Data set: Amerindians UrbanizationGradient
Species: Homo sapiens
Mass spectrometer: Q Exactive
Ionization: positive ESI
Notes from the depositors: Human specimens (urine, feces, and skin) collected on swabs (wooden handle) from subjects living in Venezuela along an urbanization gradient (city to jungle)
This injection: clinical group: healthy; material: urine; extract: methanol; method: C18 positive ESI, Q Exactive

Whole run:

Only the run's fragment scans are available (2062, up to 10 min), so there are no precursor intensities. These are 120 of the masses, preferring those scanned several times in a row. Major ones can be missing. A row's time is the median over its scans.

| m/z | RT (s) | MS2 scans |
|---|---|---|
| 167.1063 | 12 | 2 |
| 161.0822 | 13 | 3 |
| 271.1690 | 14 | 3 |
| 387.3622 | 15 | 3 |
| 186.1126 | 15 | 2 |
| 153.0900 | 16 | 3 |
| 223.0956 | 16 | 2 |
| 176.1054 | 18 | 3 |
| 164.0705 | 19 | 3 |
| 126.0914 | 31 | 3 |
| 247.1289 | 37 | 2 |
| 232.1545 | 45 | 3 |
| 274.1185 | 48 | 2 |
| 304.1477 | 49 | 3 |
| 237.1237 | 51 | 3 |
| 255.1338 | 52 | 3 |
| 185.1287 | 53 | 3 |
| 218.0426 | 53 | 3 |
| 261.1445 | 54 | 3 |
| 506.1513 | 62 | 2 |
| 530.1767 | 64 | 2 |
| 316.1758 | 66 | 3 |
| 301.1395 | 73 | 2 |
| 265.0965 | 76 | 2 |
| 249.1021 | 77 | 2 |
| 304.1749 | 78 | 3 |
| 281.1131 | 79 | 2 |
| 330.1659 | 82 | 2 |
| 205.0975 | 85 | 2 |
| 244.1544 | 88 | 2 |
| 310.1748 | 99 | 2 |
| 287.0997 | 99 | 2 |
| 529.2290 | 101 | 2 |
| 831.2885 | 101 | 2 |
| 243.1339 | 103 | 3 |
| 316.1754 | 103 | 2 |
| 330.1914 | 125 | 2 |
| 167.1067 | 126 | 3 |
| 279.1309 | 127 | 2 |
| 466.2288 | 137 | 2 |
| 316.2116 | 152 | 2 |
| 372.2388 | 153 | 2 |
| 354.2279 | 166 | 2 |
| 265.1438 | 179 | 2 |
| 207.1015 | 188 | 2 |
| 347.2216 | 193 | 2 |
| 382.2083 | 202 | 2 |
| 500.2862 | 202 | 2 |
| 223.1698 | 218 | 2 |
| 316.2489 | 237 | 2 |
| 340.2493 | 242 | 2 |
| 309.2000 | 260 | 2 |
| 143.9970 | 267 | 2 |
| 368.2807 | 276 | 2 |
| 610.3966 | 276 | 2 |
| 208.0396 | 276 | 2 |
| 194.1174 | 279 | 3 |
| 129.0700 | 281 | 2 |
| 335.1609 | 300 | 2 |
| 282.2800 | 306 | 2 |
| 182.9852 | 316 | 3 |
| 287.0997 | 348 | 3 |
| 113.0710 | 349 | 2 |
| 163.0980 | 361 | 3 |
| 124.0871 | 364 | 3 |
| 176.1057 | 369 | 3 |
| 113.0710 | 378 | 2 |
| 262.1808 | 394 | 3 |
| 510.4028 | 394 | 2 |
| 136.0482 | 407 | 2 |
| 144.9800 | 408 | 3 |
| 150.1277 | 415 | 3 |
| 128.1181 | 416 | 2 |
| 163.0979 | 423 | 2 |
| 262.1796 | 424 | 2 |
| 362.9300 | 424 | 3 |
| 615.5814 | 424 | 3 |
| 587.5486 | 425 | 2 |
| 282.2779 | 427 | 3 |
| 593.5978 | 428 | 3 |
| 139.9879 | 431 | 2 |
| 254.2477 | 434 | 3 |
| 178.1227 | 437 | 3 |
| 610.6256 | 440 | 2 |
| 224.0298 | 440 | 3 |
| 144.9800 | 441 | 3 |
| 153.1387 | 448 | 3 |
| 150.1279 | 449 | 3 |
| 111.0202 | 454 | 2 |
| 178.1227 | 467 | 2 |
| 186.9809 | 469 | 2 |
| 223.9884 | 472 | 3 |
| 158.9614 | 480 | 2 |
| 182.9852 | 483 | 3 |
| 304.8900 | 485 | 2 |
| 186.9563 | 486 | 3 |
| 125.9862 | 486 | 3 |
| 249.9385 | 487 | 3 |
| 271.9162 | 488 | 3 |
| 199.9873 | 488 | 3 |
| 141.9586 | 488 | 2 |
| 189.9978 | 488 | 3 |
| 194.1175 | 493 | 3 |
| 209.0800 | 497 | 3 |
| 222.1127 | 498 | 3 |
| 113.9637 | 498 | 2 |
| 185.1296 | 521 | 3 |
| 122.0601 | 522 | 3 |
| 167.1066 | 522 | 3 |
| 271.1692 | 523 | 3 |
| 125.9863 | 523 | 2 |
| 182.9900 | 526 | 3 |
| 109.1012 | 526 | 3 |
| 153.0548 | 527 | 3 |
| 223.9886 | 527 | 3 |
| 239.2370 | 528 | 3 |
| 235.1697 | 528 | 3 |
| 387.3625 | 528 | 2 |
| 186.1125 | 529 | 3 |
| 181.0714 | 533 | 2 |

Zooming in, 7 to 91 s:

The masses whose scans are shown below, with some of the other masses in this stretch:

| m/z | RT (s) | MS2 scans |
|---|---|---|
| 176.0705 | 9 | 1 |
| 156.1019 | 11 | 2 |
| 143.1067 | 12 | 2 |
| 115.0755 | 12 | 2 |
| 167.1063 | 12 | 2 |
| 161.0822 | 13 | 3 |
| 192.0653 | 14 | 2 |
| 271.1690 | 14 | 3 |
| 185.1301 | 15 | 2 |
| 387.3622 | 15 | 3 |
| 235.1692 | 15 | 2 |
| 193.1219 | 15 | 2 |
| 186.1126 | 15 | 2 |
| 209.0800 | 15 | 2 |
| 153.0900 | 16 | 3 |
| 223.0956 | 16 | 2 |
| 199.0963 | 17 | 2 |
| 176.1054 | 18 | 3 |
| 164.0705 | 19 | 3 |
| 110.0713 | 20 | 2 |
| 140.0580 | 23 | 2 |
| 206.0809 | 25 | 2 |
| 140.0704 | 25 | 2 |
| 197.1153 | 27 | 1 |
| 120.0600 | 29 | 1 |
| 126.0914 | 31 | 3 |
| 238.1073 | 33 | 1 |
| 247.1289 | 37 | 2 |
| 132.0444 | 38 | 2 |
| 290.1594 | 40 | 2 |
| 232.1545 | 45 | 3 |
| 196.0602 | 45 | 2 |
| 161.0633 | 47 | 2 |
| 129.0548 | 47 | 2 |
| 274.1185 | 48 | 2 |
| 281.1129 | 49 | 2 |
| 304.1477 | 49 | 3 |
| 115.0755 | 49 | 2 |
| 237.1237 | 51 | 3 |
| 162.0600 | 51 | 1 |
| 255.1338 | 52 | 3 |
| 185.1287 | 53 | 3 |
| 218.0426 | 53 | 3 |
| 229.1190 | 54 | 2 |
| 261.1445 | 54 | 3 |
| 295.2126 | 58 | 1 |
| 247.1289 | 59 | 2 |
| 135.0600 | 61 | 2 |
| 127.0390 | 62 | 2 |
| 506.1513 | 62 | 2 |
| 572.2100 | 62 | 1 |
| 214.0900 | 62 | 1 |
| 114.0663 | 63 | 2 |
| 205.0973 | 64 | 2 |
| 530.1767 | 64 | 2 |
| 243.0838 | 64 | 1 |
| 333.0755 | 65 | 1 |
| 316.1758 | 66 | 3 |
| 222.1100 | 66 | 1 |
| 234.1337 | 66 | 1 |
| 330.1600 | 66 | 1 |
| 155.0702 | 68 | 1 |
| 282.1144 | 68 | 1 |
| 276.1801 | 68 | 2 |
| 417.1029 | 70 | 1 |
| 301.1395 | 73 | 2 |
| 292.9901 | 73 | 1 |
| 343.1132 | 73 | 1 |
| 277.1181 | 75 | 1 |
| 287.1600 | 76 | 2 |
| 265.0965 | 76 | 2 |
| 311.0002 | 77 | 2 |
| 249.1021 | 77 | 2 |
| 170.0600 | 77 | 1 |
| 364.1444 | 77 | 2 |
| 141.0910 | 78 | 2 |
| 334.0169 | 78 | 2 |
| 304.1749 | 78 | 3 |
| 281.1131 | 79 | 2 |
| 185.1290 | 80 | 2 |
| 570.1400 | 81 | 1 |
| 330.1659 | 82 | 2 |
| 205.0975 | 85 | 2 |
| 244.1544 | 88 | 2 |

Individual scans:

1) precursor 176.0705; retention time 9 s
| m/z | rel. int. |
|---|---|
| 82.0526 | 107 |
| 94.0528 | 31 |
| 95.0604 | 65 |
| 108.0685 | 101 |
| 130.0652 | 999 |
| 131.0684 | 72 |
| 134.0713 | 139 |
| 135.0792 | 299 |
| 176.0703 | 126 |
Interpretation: C10H10NO2+; most likely C10H9NO2 as [M+H]+. No structure assigned. Estimated probability 0.99. Likely class: Indoles and derivatives.
Structure candidates for C10H9NO2 [M+H]+, most likely first: Indole-3-acetic acid, O=C(O)Cc1c[nH]c2ccccc12 0.43; not listed 0.57
Fragment ions: 176.0703 = precursor; 130.0652 = C9H8N+

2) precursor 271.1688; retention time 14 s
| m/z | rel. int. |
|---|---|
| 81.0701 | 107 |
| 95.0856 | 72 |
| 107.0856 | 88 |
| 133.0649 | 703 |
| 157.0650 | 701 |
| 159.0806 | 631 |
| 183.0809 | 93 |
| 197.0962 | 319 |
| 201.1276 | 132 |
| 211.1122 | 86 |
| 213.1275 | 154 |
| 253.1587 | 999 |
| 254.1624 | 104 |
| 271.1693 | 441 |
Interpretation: [M+H]+ of Estrone (C18H22O2); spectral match. CC12CCC3c4ccc(O)cc4CCC3C1CCC2=O.
Fragment ions: 271.1693 = precursor; 253.1587 = C18H21O+; 213.1275 = C15H17O+; 211.1122 = C15H15O+; 201.1276 = C14H17O+; 197.0962 = C14H13O+; 183.0809 = C13H11O+; 159.0806 = C11H11O+; 157.0650 = C11H9O+; 133.0649 = C9H9O+; 107.0856 = C8H11+; 95.0856 = C7H11+; 81.0701 = C6H9+

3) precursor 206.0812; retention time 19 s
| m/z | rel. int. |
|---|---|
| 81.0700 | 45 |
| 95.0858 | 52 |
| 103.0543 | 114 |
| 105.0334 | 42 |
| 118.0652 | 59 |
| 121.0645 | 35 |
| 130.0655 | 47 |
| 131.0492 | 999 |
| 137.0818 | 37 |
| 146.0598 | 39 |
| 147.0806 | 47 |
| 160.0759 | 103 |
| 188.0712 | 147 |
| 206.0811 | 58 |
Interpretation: C11H12NO3+; most likely C11H11NO3 as [M+H]+. No structure assigned. Estimated probability 0.75.
Fragment ions: 206.0811 = precursor; 188.0712 = C11H10NO2+; 160.0759 = C10H10NO+; 147.0806 = C10H11O+; 131.0492 = C9H7O+; 130.0655 = C9H8N+; 118.0652 = C8H8N+; 105.0334 = C7H5O+; 103.0543 = C8H7+; 81.0700 = C6H9+

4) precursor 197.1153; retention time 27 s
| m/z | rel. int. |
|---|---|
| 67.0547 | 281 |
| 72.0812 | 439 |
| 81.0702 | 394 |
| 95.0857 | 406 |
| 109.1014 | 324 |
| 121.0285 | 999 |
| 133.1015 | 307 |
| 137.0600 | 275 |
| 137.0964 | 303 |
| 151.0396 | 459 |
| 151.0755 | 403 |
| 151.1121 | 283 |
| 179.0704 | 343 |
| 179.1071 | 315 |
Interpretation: Best ion formula, uncertain: C9H18NaO3+. This ion alone may not settle the call. Much of the strong signal is not assigned to this ion.

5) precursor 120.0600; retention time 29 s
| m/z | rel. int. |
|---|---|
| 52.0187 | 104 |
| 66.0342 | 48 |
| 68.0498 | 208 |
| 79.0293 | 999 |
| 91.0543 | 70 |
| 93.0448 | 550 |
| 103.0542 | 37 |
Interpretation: Unknown.

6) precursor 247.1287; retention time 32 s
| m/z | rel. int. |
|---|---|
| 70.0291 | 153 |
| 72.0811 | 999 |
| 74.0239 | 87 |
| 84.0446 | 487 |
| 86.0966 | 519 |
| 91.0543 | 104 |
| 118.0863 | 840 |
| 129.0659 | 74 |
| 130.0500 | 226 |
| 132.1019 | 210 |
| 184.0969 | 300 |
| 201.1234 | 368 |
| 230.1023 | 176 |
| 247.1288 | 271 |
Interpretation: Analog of gamma-Glutamylleucine (CC(C)CC(N=C(O)CCC(N)C(=O)O)C(=O)O); mass difference -14.0157, -CH2. (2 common, 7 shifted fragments) So [M+H]+ of C10H18N2O5. The link is tentative.
Fragment ions: 247.1288 = precursor; 230.1023 = C10H16NO5+; 184.0969 = C9H14NO3+; 132.1019 = C6H14NO2+; 130.0500 = C5H8NO3+; 118.0863 = C5H12NO2+; 86.0966 = C5H12N+; 84.0446 = C4H6NO+; 72.0811 = C4H10N+; 70.0291 = C3H4NO+

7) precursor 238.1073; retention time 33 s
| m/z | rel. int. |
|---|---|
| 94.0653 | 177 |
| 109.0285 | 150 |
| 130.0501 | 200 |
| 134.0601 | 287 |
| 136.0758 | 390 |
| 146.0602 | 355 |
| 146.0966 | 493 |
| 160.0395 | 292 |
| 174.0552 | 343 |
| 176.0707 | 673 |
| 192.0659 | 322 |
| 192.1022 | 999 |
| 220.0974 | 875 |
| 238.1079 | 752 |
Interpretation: C12H16NO4+; most likely C12H15NO4 as [M+H]+. No structure assigned. Estimated probability 0.94.
Structure candidates for C12H15NO4 [M+H]+, most likely first: 2-anilinohexanedioic acid, O=C(O)CCCC(Nc1ccccc1)C(=O)O 0.06; 1-carboxyethylphenylalanine, CC(NC(Cc1ccccc1)C(=O)O)C(=O)O 0.05; not listed 0.89
Fragment ions: 238.1079 = precursor; 220.0974 = C12H14NO3+; 192.1022 = C11H14NO2+; 192.0659 = C10H10NO3+; 176.0707 = C10H10NO2+; 174.0552 = C10H8NO2+; 160.0395 = C9H6NO2+; 146.0966 = C10H12N+; 146.0602 = C9H8NO+; 136.0758 = C8H10NO+; 134.0601 = C8H8NO+; 130.0501 = C5H8NO3+; 109.0285 = C6H5O2+; 94.0653 = C6H8N+

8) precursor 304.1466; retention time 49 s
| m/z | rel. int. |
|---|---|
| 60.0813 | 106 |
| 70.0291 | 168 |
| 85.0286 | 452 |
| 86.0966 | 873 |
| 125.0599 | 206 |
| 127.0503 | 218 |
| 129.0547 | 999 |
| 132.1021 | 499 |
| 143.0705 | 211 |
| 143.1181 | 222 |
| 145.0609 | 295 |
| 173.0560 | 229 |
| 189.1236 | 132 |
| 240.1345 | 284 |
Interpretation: By mass alone: 86.0966 C5H12N+, 85.0286 C4H5O2+, 70.0291 C3H4NO+, 60.0813 C3H10N+.

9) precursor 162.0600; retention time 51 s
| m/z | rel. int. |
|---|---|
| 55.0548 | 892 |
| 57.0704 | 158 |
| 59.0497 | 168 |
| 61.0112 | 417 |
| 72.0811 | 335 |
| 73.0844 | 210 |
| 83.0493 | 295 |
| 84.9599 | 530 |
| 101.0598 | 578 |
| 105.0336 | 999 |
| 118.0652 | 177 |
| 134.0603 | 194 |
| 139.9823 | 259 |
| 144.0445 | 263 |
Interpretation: By mass alone: 83.0493 C5H7O+, 72.0811 C4H10N+, 59.0497 C3H7O+, 57.0704 C4H9+, 55.0548 C4H7+.

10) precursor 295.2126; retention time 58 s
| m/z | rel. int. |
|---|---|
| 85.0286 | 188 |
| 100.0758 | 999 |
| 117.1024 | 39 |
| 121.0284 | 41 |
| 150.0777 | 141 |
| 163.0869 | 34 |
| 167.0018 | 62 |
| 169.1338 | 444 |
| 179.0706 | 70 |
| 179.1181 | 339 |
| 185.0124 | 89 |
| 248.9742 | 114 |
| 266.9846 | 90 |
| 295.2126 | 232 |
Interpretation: Best ion formula, uncertain: C15H27N4O2+. Estimated probability 0.55.
Fragment ions: 295.2126 = precursor; 179.1181 = C10H15N2O+; 169.1338 = C9H17N2O+; 121.0284 = C7H5O2+; 100.0758 = C5H10NO+; 85.0286 = C4H5O2+

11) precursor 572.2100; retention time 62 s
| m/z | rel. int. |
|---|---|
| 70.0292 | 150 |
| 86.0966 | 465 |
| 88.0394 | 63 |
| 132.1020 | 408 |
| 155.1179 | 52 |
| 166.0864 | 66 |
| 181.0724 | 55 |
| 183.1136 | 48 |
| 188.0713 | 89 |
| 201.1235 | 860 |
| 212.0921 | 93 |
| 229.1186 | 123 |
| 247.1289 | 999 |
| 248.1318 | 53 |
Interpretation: By mass alone: 88.0394 C3H6NO2+, 86.0966 C5H12N+, 70.0292 C3H4NO+.

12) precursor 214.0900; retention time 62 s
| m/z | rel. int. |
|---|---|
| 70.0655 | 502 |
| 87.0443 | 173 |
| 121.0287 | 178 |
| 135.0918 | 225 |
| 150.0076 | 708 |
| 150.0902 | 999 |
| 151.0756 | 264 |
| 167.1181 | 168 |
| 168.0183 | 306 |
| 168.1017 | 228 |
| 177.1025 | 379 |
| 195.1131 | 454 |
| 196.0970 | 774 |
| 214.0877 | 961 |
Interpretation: By mass alone: 135.0918 C8H11N2+, 87.0443 C4H7O2+, 70.0655 C4H8N+.

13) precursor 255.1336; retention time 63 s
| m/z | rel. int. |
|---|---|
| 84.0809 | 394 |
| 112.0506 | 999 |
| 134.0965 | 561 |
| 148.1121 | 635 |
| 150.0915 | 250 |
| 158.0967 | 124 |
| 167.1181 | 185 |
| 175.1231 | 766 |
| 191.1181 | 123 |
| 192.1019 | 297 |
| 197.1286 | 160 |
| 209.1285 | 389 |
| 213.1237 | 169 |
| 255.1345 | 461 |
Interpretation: C12H19N2O4+; most likely C12H18N2O4 as [M+H]+. No structure assigned. Estimated probability 0.93.
Structure candidates for C12H18N2O4 [M+H]+, most likely first: pyrraline, NC(CCCCn1c(C=O)ccc1CO)C(=O)O 0.24; not listed 0.76
Fragment ions: 255.1345 = precursor; 213.1237 = C10H17N2O3+; 209.1285 = C11H17N2O2+; 197.1286 = C10H17N2O2+; 192.1019 = C11H14NO2+; 191.1181 = C11H15N2O+; 175.1231 = C11H15N2+; 167.1181 = C9H15N2O+; 158.0967 = C11H12N+; 150.0915 = C9H12NO+; 148.1121 = C10H14N+; 134.0965 = C9H12N+; 84.0809 = C5H10N+

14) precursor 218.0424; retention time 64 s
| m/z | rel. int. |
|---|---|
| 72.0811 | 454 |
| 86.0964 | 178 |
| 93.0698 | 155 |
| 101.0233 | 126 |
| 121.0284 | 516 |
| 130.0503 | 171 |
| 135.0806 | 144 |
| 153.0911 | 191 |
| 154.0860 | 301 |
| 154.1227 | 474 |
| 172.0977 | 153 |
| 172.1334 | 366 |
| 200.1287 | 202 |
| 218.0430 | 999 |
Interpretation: The ion is C9H9NNaO4+. This ion alone may not settle the call.

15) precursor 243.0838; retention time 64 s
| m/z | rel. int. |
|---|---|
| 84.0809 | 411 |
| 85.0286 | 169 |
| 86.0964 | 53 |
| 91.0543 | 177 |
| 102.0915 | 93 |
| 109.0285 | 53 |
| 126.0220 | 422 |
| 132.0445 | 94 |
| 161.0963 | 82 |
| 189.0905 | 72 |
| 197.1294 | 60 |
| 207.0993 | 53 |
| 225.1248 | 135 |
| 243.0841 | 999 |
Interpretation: By mass alone: 91.0543 C7H7+, 85.0286 C4H5O2+, 84.0809 C5H10N+.

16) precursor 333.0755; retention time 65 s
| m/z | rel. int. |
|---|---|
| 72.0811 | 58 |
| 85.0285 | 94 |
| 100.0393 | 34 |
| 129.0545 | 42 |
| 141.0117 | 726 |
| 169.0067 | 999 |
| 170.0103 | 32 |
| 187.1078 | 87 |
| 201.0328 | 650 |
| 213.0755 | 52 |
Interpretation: [M+H]+ of C12H16N2O7S, probably COC(=O)Cc1cn(C2OC(CO)C(O)C2O)c(=S)[nH]c1=O. Estimated probability 0.74.
Structure candidates, most likely first: COC(=O)Cc1cn(C2OC(CO)C(O)C2O)c(=S)[nH]c1=O as [M+H]+ 0.74; COC(=O)CSc1[nH]c(=O)cc[n+]1C1OC(CO)C(O)C1O as [M+H]+ 0.04; not listed 0.22
Fragment ions: 213.0755 = C10H13O5+; 201.0328 = C7H9N2O3S+; 187.1078 = C8H15N2O3+; 169.0067 = C6H5N2O2S+; 141.0117 = C5H5N2OS+; 129.0545 = C6H9O3+; 85.0285 = C4H5O2+; 72.0811 = C4H10N+

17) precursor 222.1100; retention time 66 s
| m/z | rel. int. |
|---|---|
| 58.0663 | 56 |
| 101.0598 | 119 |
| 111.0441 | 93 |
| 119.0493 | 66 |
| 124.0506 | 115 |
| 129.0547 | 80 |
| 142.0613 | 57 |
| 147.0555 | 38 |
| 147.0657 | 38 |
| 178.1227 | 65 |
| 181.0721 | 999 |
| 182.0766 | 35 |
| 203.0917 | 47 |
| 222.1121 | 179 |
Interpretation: C10H17NNaO3+; most likely C10H17NO3 as [M+Na]+. No structure assigned. This ion alone may not settle the call. Estimated probability 0.73.
Fragment ions: 222.1121 = precursor; 129.0547 = C6H9O3+; 119.0493 = C8H7O+; 111.0441 = C6H7O2+; 101.0598 = C5H9O2+

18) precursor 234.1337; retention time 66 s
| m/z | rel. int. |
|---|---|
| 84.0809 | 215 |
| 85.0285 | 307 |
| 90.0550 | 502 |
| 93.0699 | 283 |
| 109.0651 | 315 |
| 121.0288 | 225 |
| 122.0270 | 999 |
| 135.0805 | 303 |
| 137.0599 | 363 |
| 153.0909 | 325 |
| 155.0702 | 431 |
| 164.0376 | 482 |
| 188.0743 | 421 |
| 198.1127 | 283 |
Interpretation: The ion is C10H20NO5+. A better scan would help confirm this. Estimated probability 0.92.
Fragment ions: 198.1127 = C10H16NO3+; 155.0702 = C8H11O3+; 153.0909 = C9H13O2+; 137.0599 = C8H9O2+; 135.0805 = C9H11O+; 121.0288 = C7H5O2+; 109.0651 = C7H9O+; 93.0699 = C7H9+; 85.0285 = C4H5O2+

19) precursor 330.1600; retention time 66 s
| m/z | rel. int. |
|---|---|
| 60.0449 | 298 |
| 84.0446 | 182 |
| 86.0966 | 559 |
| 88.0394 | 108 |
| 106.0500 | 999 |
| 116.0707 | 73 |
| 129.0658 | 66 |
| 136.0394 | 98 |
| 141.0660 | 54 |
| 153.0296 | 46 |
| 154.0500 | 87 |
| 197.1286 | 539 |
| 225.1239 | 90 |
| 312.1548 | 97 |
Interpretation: By mass alone: 141.0660 C6H9N2O2+, 129.0658 C5H9N2O2+, 116.0707 C5H10NO2+, 106.0500 C3H8NO3+, 88.0394 C3H6NO2+, 86.0966 C5H12N+, 84.0446 C4H6NO+, 60.0449 C2H6NO+. Ranked ion formulas (unconfirmed): C13H24N5O3S+, score 0.12.

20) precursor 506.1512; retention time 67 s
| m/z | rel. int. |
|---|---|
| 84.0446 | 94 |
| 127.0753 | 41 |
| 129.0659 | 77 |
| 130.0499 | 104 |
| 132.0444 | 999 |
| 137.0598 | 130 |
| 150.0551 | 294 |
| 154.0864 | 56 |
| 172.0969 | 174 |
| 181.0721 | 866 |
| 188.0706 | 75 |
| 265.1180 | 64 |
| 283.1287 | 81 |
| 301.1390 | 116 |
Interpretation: Best ion formula, uncertain: C21H24N5O10+. Estimated probability 0.61.
Structure candidates for C21H23N5O10 [M+H]+, most likely first: Cn1c(=O)c2c(ncn2CNc2ccccc2C(=O)OC2OC(C(=O)O)C(O)C(O)C2O)n(C)c1=O (in silico) 0.16; not listed 0.84
Fragment ions: 283.1287 = C13H19N2O5+; 265.1180 = C13H17N2O4+; 188.0706 = C11H10NO2+; 181.0721 = C7H9N4O2+; 172.0969 = C8H14NO3+; 154.0864 = C8H12NO2+; 150.0551 = C8H8NO2+; 137.0598 = C8H9O2+; 132.0444 = C8H6NO+; 130.0499 = C5H8NO3+; 129.0659 = C5H9N2O2+; 127.0753 = C7H11O2+; 84.0446 = C4H6NO+

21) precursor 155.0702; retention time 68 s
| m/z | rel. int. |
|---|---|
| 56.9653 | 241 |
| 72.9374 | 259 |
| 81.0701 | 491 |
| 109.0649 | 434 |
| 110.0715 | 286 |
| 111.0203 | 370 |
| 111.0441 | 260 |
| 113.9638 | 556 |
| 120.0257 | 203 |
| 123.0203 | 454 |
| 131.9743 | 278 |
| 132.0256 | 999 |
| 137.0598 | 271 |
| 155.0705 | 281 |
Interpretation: The ion is C8H11O3+. A better scan would help confirm this. Much of the strong signal is not assigned to this ion.

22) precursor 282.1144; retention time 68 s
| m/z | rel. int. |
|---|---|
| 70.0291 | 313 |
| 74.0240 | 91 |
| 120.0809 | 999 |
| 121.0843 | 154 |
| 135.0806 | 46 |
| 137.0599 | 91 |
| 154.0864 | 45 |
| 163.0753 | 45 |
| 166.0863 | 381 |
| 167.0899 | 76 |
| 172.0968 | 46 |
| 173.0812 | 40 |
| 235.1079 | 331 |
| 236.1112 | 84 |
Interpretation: By mass alone: 120.0809 C8H10N+, 74.0240 C2H4NO2+, 70.0291 C3H4NO+.

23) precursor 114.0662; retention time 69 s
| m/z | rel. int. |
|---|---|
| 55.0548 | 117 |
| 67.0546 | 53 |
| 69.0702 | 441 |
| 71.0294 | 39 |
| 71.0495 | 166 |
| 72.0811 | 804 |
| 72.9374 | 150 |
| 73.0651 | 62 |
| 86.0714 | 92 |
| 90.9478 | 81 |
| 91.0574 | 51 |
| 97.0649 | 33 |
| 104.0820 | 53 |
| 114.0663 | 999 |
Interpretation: Best ion formula, uncertain: C4H8N3O+. A better scan would help confirm this.

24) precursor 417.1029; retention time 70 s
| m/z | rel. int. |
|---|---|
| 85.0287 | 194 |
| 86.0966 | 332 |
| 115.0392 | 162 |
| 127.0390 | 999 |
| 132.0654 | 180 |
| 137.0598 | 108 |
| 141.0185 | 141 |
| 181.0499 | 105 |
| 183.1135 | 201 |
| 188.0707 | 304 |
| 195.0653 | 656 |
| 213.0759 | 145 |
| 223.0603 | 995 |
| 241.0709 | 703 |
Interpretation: Precursor loses C6H8O6 to 241.0709. By mass alone: 132.0654 C5H10NO3+, 115.0392 C5H7O3+, 86.0966 C5H12N+, 85.0287 C4H5O2+.

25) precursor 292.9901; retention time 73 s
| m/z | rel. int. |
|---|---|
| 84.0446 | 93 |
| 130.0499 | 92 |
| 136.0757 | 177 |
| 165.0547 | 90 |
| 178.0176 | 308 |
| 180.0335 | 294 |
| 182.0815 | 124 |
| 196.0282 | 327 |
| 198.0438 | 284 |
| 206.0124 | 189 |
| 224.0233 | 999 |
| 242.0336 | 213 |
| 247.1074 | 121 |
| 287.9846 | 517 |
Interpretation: Probably not a sample metabolite as such: calcium adduct ion, CaC10H9N2O4S+. Estimated probability 0.65.

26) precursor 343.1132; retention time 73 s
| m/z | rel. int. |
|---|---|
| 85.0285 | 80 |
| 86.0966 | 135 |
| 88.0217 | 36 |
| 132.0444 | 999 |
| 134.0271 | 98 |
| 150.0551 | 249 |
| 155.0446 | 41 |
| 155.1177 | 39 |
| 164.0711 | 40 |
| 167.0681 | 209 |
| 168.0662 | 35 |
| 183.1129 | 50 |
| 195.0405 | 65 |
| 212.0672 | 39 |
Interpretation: C14H19N2O8+; most likely C14H15NO8 as [M+NH4]+. No structure assigned. Estimated probability 0.79.
Structure candidates for C14H15NO8 [M+NH4]+, most likely first: O=C1Nc2ccccc2C1OC1OC(C(=O)O)C(O)C(O)C1O (in silico) 0.15; not listed 0.85
Fragment ions: 195.0405 = C8H7N2O4+; 183.1129 = C9H15N2O2+; 164.0711 = C9H10NO2+; 155.0446 = C6H7N2O3+; 150.0551 = C8H8NO2+; 132.0444 = C8H6NO+; 86.0966 = C5H12N+; 85.0285 = C4H5O2+

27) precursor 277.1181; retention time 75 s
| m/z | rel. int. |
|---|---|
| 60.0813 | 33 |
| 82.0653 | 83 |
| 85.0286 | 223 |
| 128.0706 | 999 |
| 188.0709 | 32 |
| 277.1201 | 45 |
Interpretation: Best ion formula, uncertain: C14H17N2O4+. A better scan would help confirm this. Estimated probability 0.78.
Fragment ions: 277.1201 = precursor; 128.0706 = C6H10NO2+; 85.0286 = C4H5O2+; 82.0653 = C5H8N+

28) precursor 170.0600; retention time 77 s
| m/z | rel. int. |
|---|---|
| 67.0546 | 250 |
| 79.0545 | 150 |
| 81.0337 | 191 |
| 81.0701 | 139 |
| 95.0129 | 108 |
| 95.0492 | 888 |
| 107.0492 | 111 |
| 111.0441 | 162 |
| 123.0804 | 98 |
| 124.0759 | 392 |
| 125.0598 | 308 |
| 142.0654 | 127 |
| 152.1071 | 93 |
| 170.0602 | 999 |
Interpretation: Best ion formula, uncertain: C11H8NO+.

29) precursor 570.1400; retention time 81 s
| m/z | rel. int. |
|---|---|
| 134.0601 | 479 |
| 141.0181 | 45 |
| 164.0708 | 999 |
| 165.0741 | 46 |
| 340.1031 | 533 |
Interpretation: Ranked ion formulas (unconfirmed): C31H24NO10+, score 0.50. Assuming C31H24NO10+: fragment formulas: 164.0708 C9H10NO2+, 141.0181 C6H5O4+, 134.0601 C8H8NO+.

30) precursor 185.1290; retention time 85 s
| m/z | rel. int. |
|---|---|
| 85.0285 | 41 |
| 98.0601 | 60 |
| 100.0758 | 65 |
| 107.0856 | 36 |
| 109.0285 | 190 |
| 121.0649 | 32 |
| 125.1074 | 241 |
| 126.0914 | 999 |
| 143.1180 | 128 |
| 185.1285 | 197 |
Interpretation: Tentatively N-[3-(2-oxopyrrolidin-1-yl)propyl]acetamide, CC(=O)NCCCN1CCCC1=O (C9H16N2O2, [M+H]+). Estimated probability 0.53.
Structure candidates for C9H16N2O2 [M+H]+, most likely first: N-[3-(2-oxopyrrolidin-1-yl)propyl]acetamide, CC(=O)NCCCN1CCCC1=O 0.53; not listed 0.47
Fragment ions: 185.1285 = precursor; 143.1180 = C7H15N2O+; 126.0914 = C7H12NO+; 125.1074 = C7H13N2+; 100.0758 = C5H10NO+; 98.0601 = C5H8NO+; 85.0285 = C4H5O2+

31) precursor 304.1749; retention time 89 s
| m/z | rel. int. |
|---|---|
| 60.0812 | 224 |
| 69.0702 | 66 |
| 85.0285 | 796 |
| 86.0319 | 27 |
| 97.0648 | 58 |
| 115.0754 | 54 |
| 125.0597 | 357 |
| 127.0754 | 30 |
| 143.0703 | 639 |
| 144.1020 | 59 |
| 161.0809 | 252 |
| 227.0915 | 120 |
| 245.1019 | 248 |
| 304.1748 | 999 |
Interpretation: CAR 7:1;O2, C14H25NO6, [M+H]+; acylcarnitine by its class-specific fragments.
Fragment ions: 304.1748 = precursor; 245.1019 = C11H17O6+; 227.0915 = C11H15O5+; 161.0809 = C7H13O4+; 144.1020 = C7H14NO2+; 143.0703 = C7H11O3+; 125.0597 = C7H9O2+; 115.0754 = C6H11O2+; 97.0648 = C6H9O+; 85.0285 = C4H5O2+; 69.0702 = C5H9+; 60.0812 = C3H10N+

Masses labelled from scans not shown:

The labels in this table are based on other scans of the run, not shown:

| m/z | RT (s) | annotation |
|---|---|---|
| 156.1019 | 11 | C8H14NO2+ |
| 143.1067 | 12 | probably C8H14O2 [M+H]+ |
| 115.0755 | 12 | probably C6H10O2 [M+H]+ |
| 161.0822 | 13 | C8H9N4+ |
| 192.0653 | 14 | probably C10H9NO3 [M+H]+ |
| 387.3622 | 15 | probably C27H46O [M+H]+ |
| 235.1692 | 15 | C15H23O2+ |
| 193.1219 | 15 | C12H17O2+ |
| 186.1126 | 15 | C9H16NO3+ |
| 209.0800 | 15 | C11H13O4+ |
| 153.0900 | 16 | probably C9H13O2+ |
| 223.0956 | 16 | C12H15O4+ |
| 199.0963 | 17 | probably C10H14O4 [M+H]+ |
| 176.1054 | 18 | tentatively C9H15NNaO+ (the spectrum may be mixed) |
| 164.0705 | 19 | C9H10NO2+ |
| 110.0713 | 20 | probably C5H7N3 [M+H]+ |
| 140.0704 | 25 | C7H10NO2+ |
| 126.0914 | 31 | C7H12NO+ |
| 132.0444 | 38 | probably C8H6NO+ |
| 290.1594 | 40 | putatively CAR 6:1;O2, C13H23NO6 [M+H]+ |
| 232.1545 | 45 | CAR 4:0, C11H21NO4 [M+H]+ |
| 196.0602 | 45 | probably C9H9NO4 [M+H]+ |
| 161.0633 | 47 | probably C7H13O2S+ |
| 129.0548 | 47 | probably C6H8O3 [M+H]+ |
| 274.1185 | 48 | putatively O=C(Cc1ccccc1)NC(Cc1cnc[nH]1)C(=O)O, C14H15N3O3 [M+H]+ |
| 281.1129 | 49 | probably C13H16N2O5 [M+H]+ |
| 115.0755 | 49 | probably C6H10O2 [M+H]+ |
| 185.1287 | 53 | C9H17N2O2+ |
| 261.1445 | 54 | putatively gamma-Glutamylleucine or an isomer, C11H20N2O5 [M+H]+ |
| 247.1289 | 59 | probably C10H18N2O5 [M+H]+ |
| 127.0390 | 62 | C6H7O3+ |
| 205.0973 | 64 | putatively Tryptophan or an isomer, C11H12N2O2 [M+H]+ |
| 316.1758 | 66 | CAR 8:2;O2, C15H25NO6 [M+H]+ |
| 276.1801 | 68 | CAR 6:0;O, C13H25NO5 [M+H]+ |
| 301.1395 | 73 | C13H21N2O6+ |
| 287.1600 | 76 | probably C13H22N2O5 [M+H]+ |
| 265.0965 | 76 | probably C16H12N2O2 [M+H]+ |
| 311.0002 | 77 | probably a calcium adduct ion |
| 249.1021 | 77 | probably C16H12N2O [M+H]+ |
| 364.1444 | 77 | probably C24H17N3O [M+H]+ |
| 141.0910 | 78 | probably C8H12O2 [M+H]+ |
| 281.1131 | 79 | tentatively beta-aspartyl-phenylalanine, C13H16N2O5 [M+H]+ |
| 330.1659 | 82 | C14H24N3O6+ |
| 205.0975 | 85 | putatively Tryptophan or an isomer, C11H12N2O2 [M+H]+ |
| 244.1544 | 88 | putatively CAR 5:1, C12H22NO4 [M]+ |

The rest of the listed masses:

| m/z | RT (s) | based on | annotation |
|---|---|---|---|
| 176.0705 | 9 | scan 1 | probably C10H9NO2 [M+H]+ |
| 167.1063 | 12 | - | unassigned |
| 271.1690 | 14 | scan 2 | putatively Estrone, C18H22O2 [M+H]+ |
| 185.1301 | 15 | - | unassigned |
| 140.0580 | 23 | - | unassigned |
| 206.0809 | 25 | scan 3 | probably C11H11NO3 [M+H]+ |
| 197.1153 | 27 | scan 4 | tentatively C9H18NaO3+ (the spectrum may be mixed) |
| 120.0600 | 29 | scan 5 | unassigned |
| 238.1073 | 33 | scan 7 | probably C12H15NO4 [M+H]+ |
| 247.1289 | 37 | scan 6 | probably C10H18N2O5 [M+H]+ |
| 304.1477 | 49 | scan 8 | unassigned |
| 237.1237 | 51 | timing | probably [M+H-H2O]+ of the molecule that gives 255.1338 (C12H18N2O4) |
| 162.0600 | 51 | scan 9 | unassigned |
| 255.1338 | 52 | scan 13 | probably C12H18N2O4 [M+H]+ |
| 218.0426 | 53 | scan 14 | probably C9H9NNaO4+ |
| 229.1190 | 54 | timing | probably [M+H-H2O]+ of the molecule that gives 247.1289 (C10H18N2O5) |
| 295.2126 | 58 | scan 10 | tentatively C15H27N4O2+ |
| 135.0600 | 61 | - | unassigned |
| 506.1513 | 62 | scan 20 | tentatively C21H24N5O10+ |
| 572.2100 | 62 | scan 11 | unassigned |
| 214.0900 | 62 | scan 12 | unassigned |
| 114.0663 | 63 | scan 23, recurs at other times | tentatively C4H8N3O+ (perhaps background, or a peak's tail) |
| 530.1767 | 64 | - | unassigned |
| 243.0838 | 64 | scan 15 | unassigned |
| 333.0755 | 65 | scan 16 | likely COC(=O)Cc1cn(C2OC(CO)C(O)C2O)c(=S)[nH]c1=O, C12H16N2O7S [M+H]+ |
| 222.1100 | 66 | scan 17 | probably C10H17NO3 [M+Na]+ |
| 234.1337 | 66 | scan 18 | probably C10H20NO5+ |
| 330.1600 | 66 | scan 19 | unassigned |
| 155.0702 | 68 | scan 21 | probably C8H11O3+ (the spectrum may be mixed) |
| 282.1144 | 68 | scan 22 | unassigned |
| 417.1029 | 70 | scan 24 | unassigned |
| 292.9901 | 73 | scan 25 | probably a calcium adduct ion |
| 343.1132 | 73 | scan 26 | probably C14H15NO8 [M+NH4]+ |
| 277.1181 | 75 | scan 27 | tentatively C14H17N2O4+ |
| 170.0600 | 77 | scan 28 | tentatively C11H8NO+ |
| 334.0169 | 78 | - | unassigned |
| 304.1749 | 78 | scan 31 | CAR 7:1;O2, C14H25NO6 [M+H]+ |
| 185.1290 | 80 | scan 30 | tentatively N-[3-(2-oxopyrrolidin-1-yl)propyl]acetamide, C9H16N2O2 [M+H]+ |
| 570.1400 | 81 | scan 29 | unassigned |

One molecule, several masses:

- At 52 s, 2 masses probably come from one molecule, C12H18N2O4: 255.1338 [M+H]+ and 237.1237 [M+H-H2O]+.
- At 59 s, 2 masses probably come from one molecule, C10H18N2O5: 247.1289 [M+H]+ and 229.1190 [M+H-H2O]+.